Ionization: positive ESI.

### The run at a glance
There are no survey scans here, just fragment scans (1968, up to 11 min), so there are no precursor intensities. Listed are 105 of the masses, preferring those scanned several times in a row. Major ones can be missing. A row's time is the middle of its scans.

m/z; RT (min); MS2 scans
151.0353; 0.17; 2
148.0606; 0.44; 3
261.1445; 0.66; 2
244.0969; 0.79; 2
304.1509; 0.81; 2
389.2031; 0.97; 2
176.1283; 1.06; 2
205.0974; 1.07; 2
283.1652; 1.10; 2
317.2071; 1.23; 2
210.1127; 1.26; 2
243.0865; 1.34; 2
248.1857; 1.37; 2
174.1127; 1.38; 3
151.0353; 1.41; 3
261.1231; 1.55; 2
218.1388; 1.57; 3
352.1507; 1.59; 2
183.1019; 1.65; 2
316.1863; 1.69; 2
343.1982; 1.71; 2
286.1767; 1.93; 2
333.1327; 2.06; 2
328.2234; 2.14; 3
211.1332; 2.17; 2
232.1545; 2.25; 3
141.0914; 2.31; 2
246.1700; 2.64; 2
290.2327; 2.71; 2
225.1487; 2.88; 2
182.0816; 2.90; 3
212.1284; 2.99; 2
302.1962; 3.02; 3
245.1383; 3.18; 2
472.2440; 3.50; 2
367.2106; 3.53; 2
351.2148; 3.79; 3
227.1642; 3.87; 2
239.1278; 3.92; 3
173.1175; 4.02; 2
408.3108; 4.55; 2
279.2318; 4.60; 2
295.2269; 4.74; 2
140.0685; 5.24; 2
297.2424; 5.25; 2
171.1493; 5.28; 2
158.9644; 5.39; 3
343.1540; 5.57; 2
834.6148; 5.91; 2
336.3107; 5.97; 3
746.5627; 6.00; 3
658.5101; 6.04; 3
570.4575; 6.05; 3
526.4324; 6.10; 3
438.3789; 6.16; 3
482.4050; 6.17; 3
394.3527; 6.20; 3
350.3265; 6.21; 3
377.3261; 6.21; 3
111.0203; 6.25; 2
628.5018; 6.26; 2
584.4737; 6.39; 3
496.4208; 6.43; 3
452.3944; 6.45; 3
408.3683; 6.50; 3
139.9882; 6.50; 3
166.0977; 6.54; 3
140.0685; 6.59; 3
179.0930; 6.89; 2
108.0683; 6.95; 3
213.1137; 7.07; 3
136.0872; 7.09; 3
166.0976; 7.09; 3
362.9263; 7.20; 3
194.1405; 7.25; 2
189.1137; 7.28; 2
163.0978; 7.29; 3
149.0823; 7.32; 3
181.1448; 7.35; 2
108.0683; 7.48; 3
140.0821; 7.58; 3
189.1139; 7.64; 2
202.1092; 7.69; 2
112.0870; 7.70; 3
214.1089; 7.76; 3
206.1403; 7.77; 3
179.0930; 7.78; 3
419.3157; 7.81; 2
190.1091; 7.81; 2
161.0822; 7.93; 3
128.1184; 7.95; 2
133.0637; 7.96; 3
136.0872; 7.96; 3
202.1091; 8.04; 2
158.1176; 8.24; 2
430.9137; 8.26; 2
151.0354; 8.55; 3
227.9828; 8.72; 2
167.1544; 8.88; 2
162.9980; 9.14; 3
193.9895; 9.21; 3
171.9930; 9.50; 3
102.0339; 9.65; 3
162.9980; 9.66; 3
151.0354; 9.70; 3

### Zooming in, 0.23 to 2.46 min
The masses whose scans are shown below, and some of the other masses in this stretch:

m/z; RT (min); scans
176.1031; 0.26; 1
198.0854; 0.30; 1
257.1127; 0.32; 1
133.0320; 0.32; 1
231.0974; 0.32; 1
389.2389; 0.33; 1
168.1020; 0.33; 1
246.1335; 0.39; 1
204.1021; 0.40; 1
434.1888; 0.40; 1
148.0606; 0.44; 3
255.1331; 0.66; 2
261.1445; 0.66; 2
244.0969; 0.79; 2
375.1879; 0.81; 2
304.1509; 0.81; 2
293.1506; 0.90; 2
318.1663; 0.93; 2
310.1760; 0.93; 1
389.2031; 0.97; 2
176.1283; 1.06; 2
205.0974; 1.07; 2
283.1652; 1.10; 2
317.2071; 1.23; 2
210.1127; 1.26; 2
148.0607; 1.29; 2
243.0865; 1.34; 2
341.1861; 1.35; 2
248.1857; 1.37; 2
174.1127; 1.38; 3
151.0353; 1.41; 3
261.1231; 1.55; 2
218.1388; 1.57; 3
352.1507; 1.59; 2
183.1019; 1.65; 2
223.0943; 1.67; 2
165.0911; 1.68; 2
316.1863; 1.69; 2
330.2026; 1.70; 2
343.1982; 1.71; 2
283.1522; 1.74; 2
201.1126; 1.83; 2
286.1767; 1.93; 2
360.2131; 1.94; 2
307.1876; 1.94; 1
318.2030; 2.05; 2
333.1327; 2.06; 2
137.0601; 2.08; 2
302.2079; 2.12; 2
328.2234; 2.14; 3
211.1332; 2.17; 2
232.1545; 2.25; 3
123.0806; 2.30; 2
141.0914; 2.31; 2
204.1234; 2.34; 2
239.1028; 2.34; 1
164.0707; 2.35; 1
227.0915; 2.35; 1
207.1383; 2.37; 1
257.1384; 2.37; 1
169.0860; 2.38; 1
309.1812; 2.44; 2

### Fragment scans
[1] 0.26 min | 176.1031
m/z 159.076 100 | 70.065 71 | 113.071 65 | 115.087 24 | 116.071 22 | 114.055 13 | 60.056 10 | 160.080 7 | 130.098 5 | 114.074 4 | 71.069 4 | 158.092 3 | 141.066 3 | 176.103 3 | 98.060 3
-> Level 2: Citrulline | C6H13N3O3 | [M+H]+ | C(CNC(N)=O)CC(N)C(=O)O. Compound class: Organic acids and derivatives / Carboxylic acids and derivatives.
Fragment ions:
176.103 C6H14N3O3+ precursor
159.076 C6H11N2O3+ loss of NH3
141.066 C6H9N2O2+ loss of H2O + NH3
130.098 C5H12N3O+ loss of CH2O2
116.071 C5H10NO2+ (piece *CCCC(N)C(=O)O)
115.087 C5H11N2O+ loss of CH3NO2
114.055 C5H8NO2+ loss of CH6N2O
113.071 C5H9N2O+ loss of CH5NO2
70.065 C4H8N+

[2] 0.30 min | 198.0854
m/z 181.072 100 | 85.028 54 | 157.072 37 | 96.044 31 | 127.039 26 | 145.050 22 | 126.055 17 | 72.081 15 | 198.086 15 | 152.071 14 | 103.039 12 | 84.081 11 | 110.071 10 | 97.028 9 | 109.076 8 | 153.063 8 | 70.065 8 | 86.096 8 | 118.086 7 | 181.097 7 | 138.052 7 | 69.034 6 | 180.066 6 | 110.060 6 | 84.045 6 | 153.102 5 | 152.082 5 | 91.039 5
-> Appears at about the same time as scan 1, and together they fit one molecule, C6H13N3O3, as [M+H]+ there and [M+Na]+ here. From this scan alone: Fragments with one fitting formula: 152.082 C7H10N3O+, 118.086 C5H12NO2+, 103.039 C4H7O3+, 97.028 C5H5O2+, 96.044 C5H6NO+, 91.039 C3H7O3+, 85.028 C4H5O2+, 84.081 C5H10N+, 84.045 C4H6NO+, 72.081 C4H10N+, 70.065 C4H8N+, 69.034 C4H5O+. No confident formula. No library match.

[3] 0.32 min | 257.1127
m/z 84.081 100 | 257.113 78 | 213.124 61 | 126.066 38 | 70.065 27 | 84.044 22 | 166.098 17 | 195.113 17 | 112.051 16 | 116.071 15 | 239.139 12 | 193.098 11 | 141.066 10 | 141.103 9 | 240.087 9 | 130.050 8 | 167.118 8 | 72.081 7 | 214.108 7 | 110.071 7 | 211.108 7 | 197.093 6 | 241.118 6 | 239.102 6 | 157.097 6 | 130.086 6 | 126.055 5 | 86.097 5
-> Tentative composition C11H17N2O5+. Estimated probability 0.59.
Possible structures for C11H16N2O5 [M+H]+ (probability):
O=C(O)C1CCCN1C(=O)C1CCCN1C(=O)O (37%)
something else (63%)
Fragment ions:
257.113 C11H17N2O5+ precursor
240.087 C11H14NO5+ loss of NH3
214.108 C10H16NO4+ loss of HNCO
213.124 C10H17N2O3+ loss of CO2
211.108 C10H15N2O3+ loss of CH2O2
197.093 C9H13N2O3+ loss of C2H4O2
195.113 C10H15N2O2+ loss of CH2O3
193.098 C10H13N2O2+ loss of CH2O2 + H2O
167.118 C9H15N2O+ loss of C2H2O4
157.097 C7H13N2O2+
141.103 C7H13N2O+
141.066 C6H9N2O2+
130.086 C6H12NO2+
130.050 C5H8NO3+
126.055 C6H8NO2+
116.071 C5H10NO2+
86.097 C5H12N+
84.081 C5H10N+
84.044 C4H6NO+
72.081 C4H10N+
70.065 C4H8N+

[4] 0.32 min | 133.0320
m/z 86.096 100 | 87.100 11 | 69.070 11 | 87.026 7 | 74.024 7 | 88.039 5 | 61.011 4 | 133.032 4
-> Fragments with one fitting formula: 69.070 C5H9+. No confident formula. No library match.

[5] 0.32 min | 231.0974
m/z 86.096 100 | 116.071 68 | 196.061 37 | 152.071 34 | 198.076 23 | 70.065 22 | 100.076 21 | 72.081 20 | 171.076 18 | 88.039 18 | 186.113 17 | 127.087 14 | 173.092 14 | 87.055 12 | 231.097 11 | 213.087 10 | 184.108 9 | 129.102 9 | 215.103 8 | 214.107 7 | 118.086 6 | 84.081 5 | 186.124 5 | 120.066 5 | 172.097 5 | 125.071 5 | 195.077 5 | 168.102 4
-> Tentatively Aspartyl-proline, NC(CC(=O)O)C(=O)N1CCCC1C(=O)O or a related isomer (C9H14N2O5, [M+H]+). Estimated probability 0.52. Class: Carboxylic acids and derivatives.
Fragment ions:
231.097 C9H15N2O5+ precursor
213.087 C9H13N2O4+ loss of H2O
196.061 C9H10NO4+ loss of H2O + NH3
195.077 C9H11N2O3+ loss of 2 H2O
173.092 C7H13N2O3+ loss of C2H2O2
172.097 C8H14NO3+ loss of CHNO2
171.076 C7H11N2O3+ loss of C2H4O2
152.071 C8H10NO2+ loss of CH5NO3
129.102 C6H13N2O+
127.087 C6H11N2O+
125.071 C6H9N2O+
120.066 C4H10NO3+
118.086 C5H12NO2+
116.071 C5H10NO2+
100.076 C5H10NO+
88.039 C3H6NO2+
87.055 C3H7N2O+
86.096 C5H12N+
84.081 C5H10N+
72.081 C4H10N+
70.065 C4H8N+

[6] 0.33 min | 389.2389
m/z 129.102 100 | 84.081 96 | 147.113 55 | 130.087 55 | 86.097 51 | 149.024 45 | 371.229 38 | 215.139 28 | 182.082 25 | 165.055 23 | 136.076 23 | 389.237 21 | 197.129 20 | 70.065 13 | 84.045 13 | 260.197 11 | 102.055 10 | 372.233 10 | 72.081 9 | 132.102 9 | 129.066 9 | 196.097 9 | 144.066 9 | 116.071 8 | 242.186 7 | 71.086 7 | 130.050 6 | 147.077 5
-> Tentatively glutamylleucyllysine, CC(C)CC(NC(=O)C(N)CCC(=O)O)C(=O)NC(CCCCN)C(=O)O or a related isomer (C17H32N4O6, [M+H]+). Estimated probability 0.52. Class: Polypeptides.
Possible structures for C17H32N4O6 [M+H]+ (probability):
glutamylleucyllysine, CC(C)CC(NC(=O)C(N)CCC(=O)O)C(=O)NC(CCCCN)C(=O)O (21%)
leucylglutamyllysine, CC(C)CC(N)C(=O)NC(CCC(=O)O)C(=O)NC(CCCCN)C(=O)O (9%)
glutamylisoleucyllysine, CCC(C)C(NC(=O)C(N)CCC(=O)O)C(=O)NC(CCCCN)C(=O)O (6%)
IEK, CCC(C)C(N)C(=O)NC(CCC(=O)O)C(=O)NC(CCCCN)C(=O)O (4%)
something else (60%)
Fragment ions:
389.237 C17H33N4O6+ precursor
371.229 C17H31N4O5+ loss of H2O
260.197 C12H26N3O3+
242.186 C12H24N3O2+
215.139 C10H19N2O3+
197.129 C10H17N2O2+
196.097 C10H14NO3+
182.082 C9H12NO3+
165.055 C9H9O3+
149.024 C8H5O3+
147.113 C6H15N2O2+
147.077 C5H11N2O3+
144.066 C6H10NO3+
136.076 C8H10NO+
132.102 C6H14NO2+
130.087 C6H12NO2+
130.050 C5H8NO3+
129.102 C6H13N2O+
129.066 C5H9N2O2+
116.071 C5H10NO2+
102.055 C4H8NO2+
86.097 C5H12N+
84.081 C5H10N+
84.045 C4H6NO+
72.081 C4H10N+
71.086 C5H11+
70.065 C4H8N+

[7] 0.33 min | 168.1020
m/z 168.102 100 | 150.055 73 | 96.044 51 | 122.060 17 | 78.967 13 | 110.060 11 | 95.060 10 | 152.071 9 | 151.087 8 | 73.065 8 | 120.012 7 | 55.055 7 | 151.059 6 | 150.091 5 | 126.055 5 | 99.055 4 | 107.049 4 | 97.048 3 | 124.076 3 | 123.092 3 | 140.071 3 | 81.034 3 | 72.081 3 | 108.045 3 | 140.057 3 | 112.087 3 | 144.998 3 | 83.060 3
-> Tentative composition C9H14NO2+.

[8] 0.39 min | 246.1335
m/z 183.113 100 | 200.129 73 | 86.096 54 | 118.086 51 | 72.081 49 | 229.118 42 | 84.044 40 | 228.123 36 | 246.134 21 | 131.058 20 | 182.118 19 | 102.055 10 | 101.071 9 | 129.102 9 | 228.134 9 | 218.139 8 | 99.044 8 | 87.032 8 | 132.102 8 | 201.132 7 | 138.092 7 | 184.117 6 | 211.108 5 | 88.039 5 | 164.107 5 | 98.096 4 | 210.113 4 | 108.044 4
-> Composition C11H20NO5+; not identified further. Estimated probability 0.95. Class: Carboxylic acids and derivatives.
Fragment ions:
246.134 C11H20NO5+ precursor
228.123 C11H18NO4+ loss of H2O
218.139 C10H20NO4+ loss of CO
210.113 C11H16NO3+ loss of 2 H2O
200.129 C10H18NO3+ loss of CH2O2
182.118 C10H16NO2+ loss of CH2O2 + H2O
164.107 C10H14NO+
138.092 C8H12NO+
132.102 C6H14NO2+
118.086 C5H12NO2+
108.044 C6H6NO+
102.055 C4H8NO2+
99.044 C5H7O2+
98.096 C6H12N+
88.039 C3H6NO2+
86.096 C5H12N+
84.044 C4H6NO+
72.081 C4H10N+

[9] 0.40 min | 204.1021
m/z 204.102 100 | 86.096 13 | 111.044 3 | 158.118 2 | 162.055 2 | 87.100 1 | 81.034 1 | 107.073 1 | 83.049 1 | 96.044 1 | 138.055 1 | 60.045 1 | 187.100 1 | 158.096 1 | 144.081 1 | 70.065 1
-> Tentative composition C12H14NO2+.

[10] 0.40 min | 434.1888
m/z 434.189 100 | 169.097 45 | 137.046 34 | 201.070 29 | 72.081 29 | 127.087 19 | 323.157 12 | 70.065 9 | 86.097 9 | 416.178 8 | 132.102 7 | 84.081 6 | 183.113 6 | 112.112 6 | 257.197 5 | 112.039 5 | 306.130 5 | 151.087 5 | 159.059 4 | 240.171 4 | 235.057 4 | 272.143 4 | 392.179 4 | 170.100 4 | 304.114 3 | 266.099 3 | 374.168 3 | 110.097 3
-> Ion C17H32N5O4S2+, likely [M+H]+ of C17H31N5O4S2; structure open. Estimated probability 0.85. Class: Carboxylic acids and derivatives.
Fragment ions:
434.189 C17H32N5O4S2+ precursor
416.178 C17H30N5O3S2+ loss of H2O
392.179 C15H30N5O3S2+ loss of C2H2O
374.168 C15H28N5O2S2+ loss of C2H4O2
323.157 C12H27N4O2S2+
306.130 C12H24N3O2S2+
304.114 C12H22N3O2S2+
272.143 C12H22N3O2S+
266.099 C9H20N3O2S2+
257.197 C12H25N4O2+
240.171 C12H22N3O2+
183.113 C9H15N2O2+
169.097 C8H13N2O2+
159.059 C6H11N2OS+
151.087 C8H11N2O+
132.102 C6H14NO2+
127.087 C6H11N2O+
112.112 C7H14N+
112.039 C5H6NO2+
110.097 C7H12N+
86.097 C5H12N+
84.081 C5H10N+
72.081 C4H10N+
70.065 C4H8N+

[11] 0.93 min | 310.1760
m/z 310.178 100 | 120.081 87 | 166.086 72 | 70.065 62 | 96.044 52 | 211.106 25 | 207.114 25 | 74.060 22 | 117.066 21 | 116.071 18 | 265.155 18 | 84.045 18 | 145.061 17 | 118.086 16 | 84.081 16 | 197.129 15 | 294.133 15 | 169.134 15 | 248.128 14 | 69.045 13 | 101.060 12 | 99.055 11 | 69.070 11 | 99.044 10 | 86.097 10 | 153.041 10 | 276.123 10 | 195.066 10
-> Tentative composition C15H24N3O4+. Estimated probability 0.57.
Possible structures for C15H23N3O4 [M+H]+ (probability):
Pro-Pro-Pro, O=C(O)C1CCCN1C(=O)C1CCCN1C(=O)C1CCCN1 (10%)
something else (90%)
Fragment ions:
310.178 C15H24N3O4+ precursor
265.155 C14H21N2O3+ loss of CH3NO
248.128 C14H18NO3+ loss of CH6N2O
207.114 C11H15N2O2+
197.129 C10H17N2O2+
195.066 C10H11O4+
169.134 C9H17N2O+
166.086 C9H12NO2+
145.061 C5H9N2O3+
120.081 C8H10N+
118.086 C5H12NO2+
117.066 C4H9N2O2+
116.071 C5H10NO2+
101.060 C5H9O2+
99.055 C4H7N2O+
99.044 C5H7O2+
96.044 C5H6NO+
86.097 C5H12N+
84.081 C5H10N+
84.045 C4H6NO+
74.060 C3H8NO+
70.065 C4H8N+
69.070 C5H9+
69.045 C3H5N2+

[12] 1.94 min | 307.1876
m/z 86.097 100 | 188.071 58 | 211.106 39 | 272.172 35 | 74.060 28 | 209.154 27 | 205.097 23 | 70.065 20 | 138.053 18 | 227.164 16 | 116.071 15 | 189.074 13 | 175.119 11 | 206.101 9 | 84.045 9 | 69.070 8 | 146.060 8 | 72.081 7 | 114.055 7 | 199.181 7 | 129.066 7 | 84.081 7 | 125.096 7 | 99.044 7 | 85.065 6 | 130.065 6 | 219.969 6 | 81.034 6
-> Fragments with one fitting formula: 129.066 C5H9N2O2+, 125.096 C8H13O+, 116.071 C5H10NO2+, 114.055 C5H8NO2+, 99.044 C5H7O2+, 86.097 C5H12N+, 85.065 C5H9O+, 84.081 C5H10N+, 84.045 C4H6NO+, 81.034 C5H5O+, 74.060 C3H8NO+, 72.081 C4H10N+, 70.065 C4H8N+, 69.070 C5H9+. Commonly read as 86.097 (leucine or isoleucine immonium), 70.065 (proline immonium), though other structures fit. No confident formula. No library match.

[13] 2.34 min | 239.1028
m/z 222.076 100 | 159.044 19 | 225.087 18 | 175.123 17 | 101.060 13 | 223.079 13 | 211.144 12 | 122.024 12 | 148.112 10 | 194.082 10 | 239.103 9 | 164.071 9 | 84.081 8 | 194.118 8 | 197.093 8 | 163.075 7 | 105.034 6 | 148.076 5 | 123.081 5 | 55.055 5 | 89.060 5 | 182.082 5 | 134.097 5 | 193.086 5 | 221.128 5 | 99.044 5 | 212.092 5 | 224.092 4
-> Composition C11H15N2O4+; not identified further. Estimated probability 0.97.
Fragment ions:
239.103 C11H15N2O4+ precursor
225.087 C10H13N2O4+ loss of CH2
222.076 C11H12NO4+ loss of NH3
212.092 C10H14NO4+ loss of HCN
197.093 C9H13N2O3+ loss of C2H2O
194.082 C10H12NO3+ loss of CH3NO
182.082 C9H12NO3+ loss of C2H3NO
164.071 C9H10NO2+ loss of C2H5NO2
163.075 C10H11O2+ loss of CH4N2O2
159.044 C10H7O2+
148.112 C10H14N+ loss of CHNO4
148.076 C9H10NO+ loss of C2H5NO3
134.097 C9H12N+
123.081 C8H11O+
122.024 C6H4NO2+
105.034 C7H5O+
101.060 C5H9O2+
99.044 C5H7O2+
89.060 C4H9O2+
84.081 C5H10N+
55.055 C4H7+

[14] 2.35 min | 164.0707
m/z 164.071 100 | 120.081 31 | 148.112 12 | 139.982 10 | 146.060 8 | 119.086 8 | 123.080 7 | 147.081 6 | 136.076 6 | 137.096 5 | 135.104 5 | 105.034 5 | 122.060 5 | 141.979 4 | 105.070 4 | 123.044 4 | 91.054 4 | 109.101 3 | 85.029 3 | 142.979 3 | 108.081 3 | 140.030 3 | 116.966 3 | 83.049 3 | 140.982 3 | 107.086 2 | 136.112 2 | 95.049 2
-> Composition C9H10NO2+; not identified further. Possibly formed in the source. Estimated probability 0.93.
Fragment ions:
164.071 C9H10NO2+ precursor
146.060 C9H8NO+ loss of H2O
136.076 C8H10NO+ loss of CO
123.044 C7H7O2+ loss of C2H3N
122.060 C7H8NO+ loss of C2H2O
120.081 C8H10N+ loss of CO2
108.081 C7H10N+ loss of C2O2
105.070 C8H9+ loss of CHNO2
105.034 C7H5O+ loss of C2H5NO
95.049 C6H7O+ loss of C3H3NO
91.054 C7H7+ loss of C2H3NO2
85.029 C4H5O2+ loss of C5H5N
83.049 C5H7O+ loss of C4H3NO

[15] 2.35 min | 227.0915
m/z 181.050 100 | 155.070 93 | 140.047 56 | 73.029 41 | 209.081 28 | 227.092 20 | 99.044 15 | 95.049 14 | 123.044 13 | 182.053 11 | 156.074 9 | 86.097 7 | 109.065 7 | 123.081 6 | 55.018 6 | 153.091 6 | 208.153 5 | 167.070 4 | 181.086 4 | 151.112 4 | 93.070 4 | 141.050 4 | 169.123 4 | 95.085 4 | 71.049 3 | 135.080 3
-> Ion C11H15O5+, likely [M+H]+ of C11H14O5; structure open. Estimated probability 1.00. Class: Organooxygen compounds.
Possible structures for C11H14O5 [M+H]+ (probability):
COc1cc(C(=O)CCO)cc(OC)c1O (44%)
COc1cc(C(=O)CCO)cc(CO)c1O (3%)
something else (53%)
Fragment ions:
227.092 C11H15O5+ precursor
209.081 C11H13O4+ loss of H2O
181.086 C10H13O3+ loss of CH2O2
181.050 C9H9O4+ loss of C2H6O
167.070 C9H11O3+ loss of C2H4O2
155.070 C8H11O3+ loss of C3H4O2
153.091 C9H13O2+ loss of C2H2O3
140.047 C7H8O3+•
123.081 C8H11O+
123.044 C7H7O2+
109.065 C7H9O+
99.044 C5H7O2+
95.049 C6H7O+
93.070 C7H9+
73.029 C3H5O2+
55.018 C3H3O+

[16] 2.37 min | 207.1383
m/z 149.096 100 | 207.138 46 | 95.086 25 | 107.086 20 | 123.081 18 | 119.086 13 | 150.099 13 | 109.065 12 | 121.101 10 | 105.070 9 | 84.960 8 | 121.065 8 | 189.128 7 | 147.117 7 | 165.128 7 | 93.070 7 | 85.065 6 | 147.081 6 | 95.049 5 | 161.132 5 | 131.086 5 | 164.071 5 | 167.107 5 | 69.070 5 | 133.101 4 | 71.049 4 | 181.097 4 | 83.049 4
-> Composition C13H19O2+; not identified further. Estimated probability 1.00.
Fragment ions:
207.138 C13H19O2+ precursor
189.128 C13H17O+ loss of H2O
167.107 C10H15O2+ loss of C3H4
165.128 C11H17O+ loss of C2H2O
161.132 C12H17+ loss of CH2O2
149.096 C10H13O+ loss of C3H6O
147.117 C11H15+ loss of C2H4O2
147.081 C10H11O+ loss of C3H8O
133.101 C10H13+ loss of C3H6O2
131.086 C10H11+ loss of C3H8O2
123.081 C8H11O+ loss of C5H8O
121.101 C9H13+ loss of C4H6O2
121.065 C8H9O+ loss of C5H10O
119.086 C9H11+ loss of C4H8O2
109.065 C7H9O+ loss of C6H10O
107.086 C8H11+
105.070 C8H9+
95.086 C7H11+
95.049 C6H7O+
93.070 C7H9+
85.065 C5H9O+
71.049 C4H7O+
69.070 C5H9+

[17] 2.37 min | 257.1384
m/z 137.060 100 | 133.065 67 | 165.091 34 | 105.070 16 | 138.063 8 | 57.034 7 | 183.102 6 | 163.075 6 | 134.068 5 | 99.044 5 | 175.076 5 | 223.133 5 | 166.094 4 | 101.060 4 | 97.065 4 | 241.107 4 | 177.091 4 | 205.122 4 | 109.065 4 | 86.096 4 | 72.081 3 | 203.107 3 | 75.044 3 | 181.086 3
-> Ion C13H21O5+, likely [M+H]+ of C13H20O5; structure open. Estimated probability 0.98.
Possible structures for C13H20O5 [M+H]+ (probability):
2-[4-(3-Hydroxypropyl)-2-methoxyphenoxy]-1,3-propanediol, COc1cc(CCCO)ccc1OC(CO)CO (18%)
something else (82%)
Fragment ions:
183.102 C10H15O3+ loss of C3H6O2
175.076 C11H11O2+
165.091 C10H13O2+ loss of C3H8O3
163.075 C10H11O2+
137.060 C8H9O2+
133.065 C9H9O+
105.070 C8H9+
101.060 C5H9O2+
99.044 C5H7O2+
57.034 C3H5O+

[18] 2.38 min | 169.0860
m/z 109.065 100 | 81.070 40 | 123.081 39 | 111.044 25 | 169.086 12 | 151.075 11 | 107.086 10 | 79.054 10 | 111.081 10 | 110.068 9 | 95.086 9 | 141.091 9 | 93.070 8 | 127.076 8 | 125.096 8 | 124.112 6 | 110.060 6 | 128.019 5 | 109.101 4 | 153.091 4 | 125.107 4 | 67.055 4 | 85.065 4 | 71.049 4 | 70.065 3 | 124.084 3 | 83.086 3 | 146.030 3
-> Composition C9H13O3+; not identified further. Estimated probability 1.00.
Fragment ions:
169.086 C9H13O3+ precursor
151.075 C9H11O2+ loss of H2O
141.091 C8H13O2+ loss of CO
127.076 C7H11O2+ loss of C2H2O
125.096 C8H13O+ loss of CO2
123.081 C8H11O+ loss of CH2O2
111.081 C7H11O+ loss of C2H2O2
111.044 C6H7O2+ loss of C3H6O
109.065 C7H9O+ loss of C2H4O2
107.086 C8H11+ loss of CH2O3
95.086 C7H11+ loss of C2H2O3
93.070 C7H9+ loss of C2H4O3
81.070 C6H9+ loss of C3H4O3
79.054 C6H7+ loss of C3H6O3

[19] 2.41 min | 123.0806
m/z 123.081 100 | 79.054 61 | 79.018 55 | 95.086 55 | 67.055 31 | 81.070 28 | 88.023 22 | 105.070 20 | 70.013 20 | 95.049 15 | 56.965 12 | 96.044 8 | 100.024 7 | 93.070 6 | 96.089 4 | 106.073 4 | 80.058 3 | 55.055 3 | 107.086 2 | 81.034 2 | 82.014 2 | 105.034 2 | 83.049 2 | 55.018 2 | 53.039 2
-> Composition C8H11O+; not identified further. Estimated probability 1.00.
Fragment ions:
123.081 C8H11O+ precursor
105.070 C8H9+ loss of H2O
95.086 C7H11+ loss of CO
95.049 C6H7O+ loss of C2H4
93.070 C7H9+ loss of CH2O
81.070 C6H9+ loss of C2H2O
79.054 C6H7+ loss of C2H4O
79.018 C5H3O+ loss of C3H8
67.055 C5H7+ loss of C3H4O
55.055 C4H7+ loss of C4H4O

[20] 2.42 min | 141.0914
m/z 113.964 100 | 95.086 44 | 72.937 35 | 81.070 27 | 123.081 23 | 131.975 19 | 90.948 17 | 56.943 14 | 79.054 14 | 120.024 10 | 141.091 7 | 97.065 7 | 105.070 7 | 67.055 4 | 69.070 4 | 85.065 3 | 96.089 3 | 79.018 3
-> Composition C8H13O2+; not identified further. This scan alone may not settle the call. Much of the strong signal is not assigned to this ion.

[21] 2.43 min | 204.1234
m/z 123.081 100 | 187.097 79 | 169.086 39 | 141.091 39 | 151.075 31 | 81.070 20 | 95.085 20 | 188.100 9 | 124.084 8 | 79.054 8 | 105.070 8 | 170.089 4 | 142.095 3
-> Ion C9H18NO4+, likely [M+NH4]+ of C9H14O4; structure open. Estimated probability 0.98.
Fragment ions:
187.097 C9H15O4+ loss of NH3
169.086 C9H13O3+ loss of H2O + NH3
151.075 C9H11O2+ loss of 2 H2O + NH3
141.091 C8H13O2+ loss of CH5NO2
123.081 C8H11O+
105.070 C8H9+
95.085 C7H11+
81.070 C6H9+
79.054 C6H7+

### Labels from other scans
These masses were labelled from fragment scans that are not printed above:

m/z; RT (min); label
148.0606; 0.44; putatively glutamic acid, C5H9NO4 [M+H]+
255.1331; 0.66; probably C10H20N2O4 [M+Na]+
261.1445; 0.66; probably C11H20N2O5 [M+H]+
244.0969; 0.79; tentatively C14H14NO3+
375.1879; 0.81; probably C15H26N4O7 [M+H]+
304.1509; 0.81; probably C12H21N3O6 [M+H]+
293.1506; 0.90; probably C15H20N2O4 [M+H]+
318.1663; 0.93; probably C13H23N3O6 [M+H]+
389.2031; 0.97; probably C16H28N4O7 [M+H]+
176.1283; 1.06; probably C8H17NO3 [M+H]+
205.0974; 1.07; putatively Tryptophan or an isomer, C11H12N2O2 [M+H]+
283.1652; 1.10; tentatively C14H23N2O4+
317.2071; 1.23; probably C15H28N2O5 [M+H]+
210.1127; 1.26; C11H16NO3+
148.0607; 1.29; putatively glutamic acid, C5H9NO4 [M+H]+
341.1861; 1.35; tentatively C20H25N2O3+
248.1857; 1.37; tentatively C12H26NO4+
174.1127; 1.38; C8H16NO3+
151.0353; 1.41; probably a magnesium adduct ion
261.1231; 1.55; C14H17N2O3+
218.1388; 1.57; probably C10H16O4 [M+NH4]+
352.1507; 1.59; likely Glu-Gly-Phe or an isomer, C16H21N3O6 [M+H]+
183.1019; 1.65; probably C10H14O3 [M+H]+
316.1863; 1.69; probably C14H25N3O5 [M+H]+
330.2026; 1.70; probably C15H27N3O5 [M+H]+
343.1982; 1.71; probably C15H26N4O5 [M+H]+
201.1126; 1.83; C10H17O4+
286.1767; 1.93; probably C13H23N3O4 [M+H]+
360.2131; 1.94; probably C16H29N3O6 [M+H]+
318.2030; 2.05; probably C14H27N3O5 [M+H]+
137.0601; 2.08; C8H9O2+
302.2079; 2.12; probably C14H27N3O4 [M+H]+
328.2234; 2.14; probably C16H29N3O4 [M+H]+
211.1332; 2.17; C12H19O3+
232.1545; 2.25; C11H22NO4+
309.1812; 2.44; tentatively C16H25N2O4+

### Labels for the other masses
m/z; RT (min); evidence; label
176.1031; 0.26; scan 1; putatively Citrulline, C6H13N3O3 [M+H]+
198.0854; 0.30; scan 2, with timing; probably [M+Na]+ of the molecule that gives 176.1031 (putatively Citrulline)
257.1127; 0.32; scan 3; tentatively C11H17N2O5+
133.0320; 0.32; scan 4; unknown
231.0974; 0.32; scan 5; tentatively Aspartyl-proline or an isomer, C9H14N2O5 [M+H]+
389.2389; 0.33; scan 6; tentatively glutamylleucyllysine or an isomer, C17H32N4O6 [M+H]+
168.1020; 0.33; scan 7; tentatively C9H14NO2+
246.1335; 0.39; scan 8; C11H20NO5+
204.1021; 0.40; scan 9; tentatively C12H14NO2+
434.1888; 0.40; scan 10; probably C17H31N5O4S2 [M+H]+
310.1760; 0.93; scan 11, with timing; probably [M+NH4]+ of the molecule that gives 293.1506 (C15H20N2O4)
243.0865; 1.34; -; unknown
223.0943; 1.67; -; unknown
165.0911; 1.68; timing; probably [M+H-H2O]+ of the molecule that gives 183.1019 (C10H14O3)
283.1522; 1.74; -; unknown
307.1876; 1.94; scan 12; unknown
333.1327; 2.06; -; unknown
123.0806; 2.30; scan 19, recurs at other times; C8H11O+ (perhaps background, or a peak's tail)
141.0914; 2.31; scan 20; probably C8H13O2+ (the spectrum may be mixed)
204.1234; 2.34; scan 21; probably C9H14O4 [M+NH4]+
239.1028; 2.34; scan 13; C11H15N2O4+
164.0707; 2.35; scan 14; C9H10NO2+
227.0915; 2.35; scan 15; probably C11H14O5 [M+H]+
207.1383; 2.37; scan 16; C13H19O2+
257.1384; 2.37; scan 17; probably C13H20O5 [M+H]+
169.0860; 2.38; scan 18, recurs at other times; C9H13O3+ (perhaps background, or a peak's tail)

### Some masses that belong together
- At 0.26 min, 2 masses probably come from one molecule, putatively Citrulline (C6H13N3O3): 176.1031 [M+H]+ and 198.0854 [M+Na]+.
- At 0.90 min, 2 masses probably come from one molecule, C15H20N2O4: 293.1506 [M+H]+ and 310.1760 [M+NH4]+.
- At 1.65 min, 2 masses probably come from one molecule, C10H14O3: 183.1019 [M+H]+ and 165.0911 [M+H-H2O]+.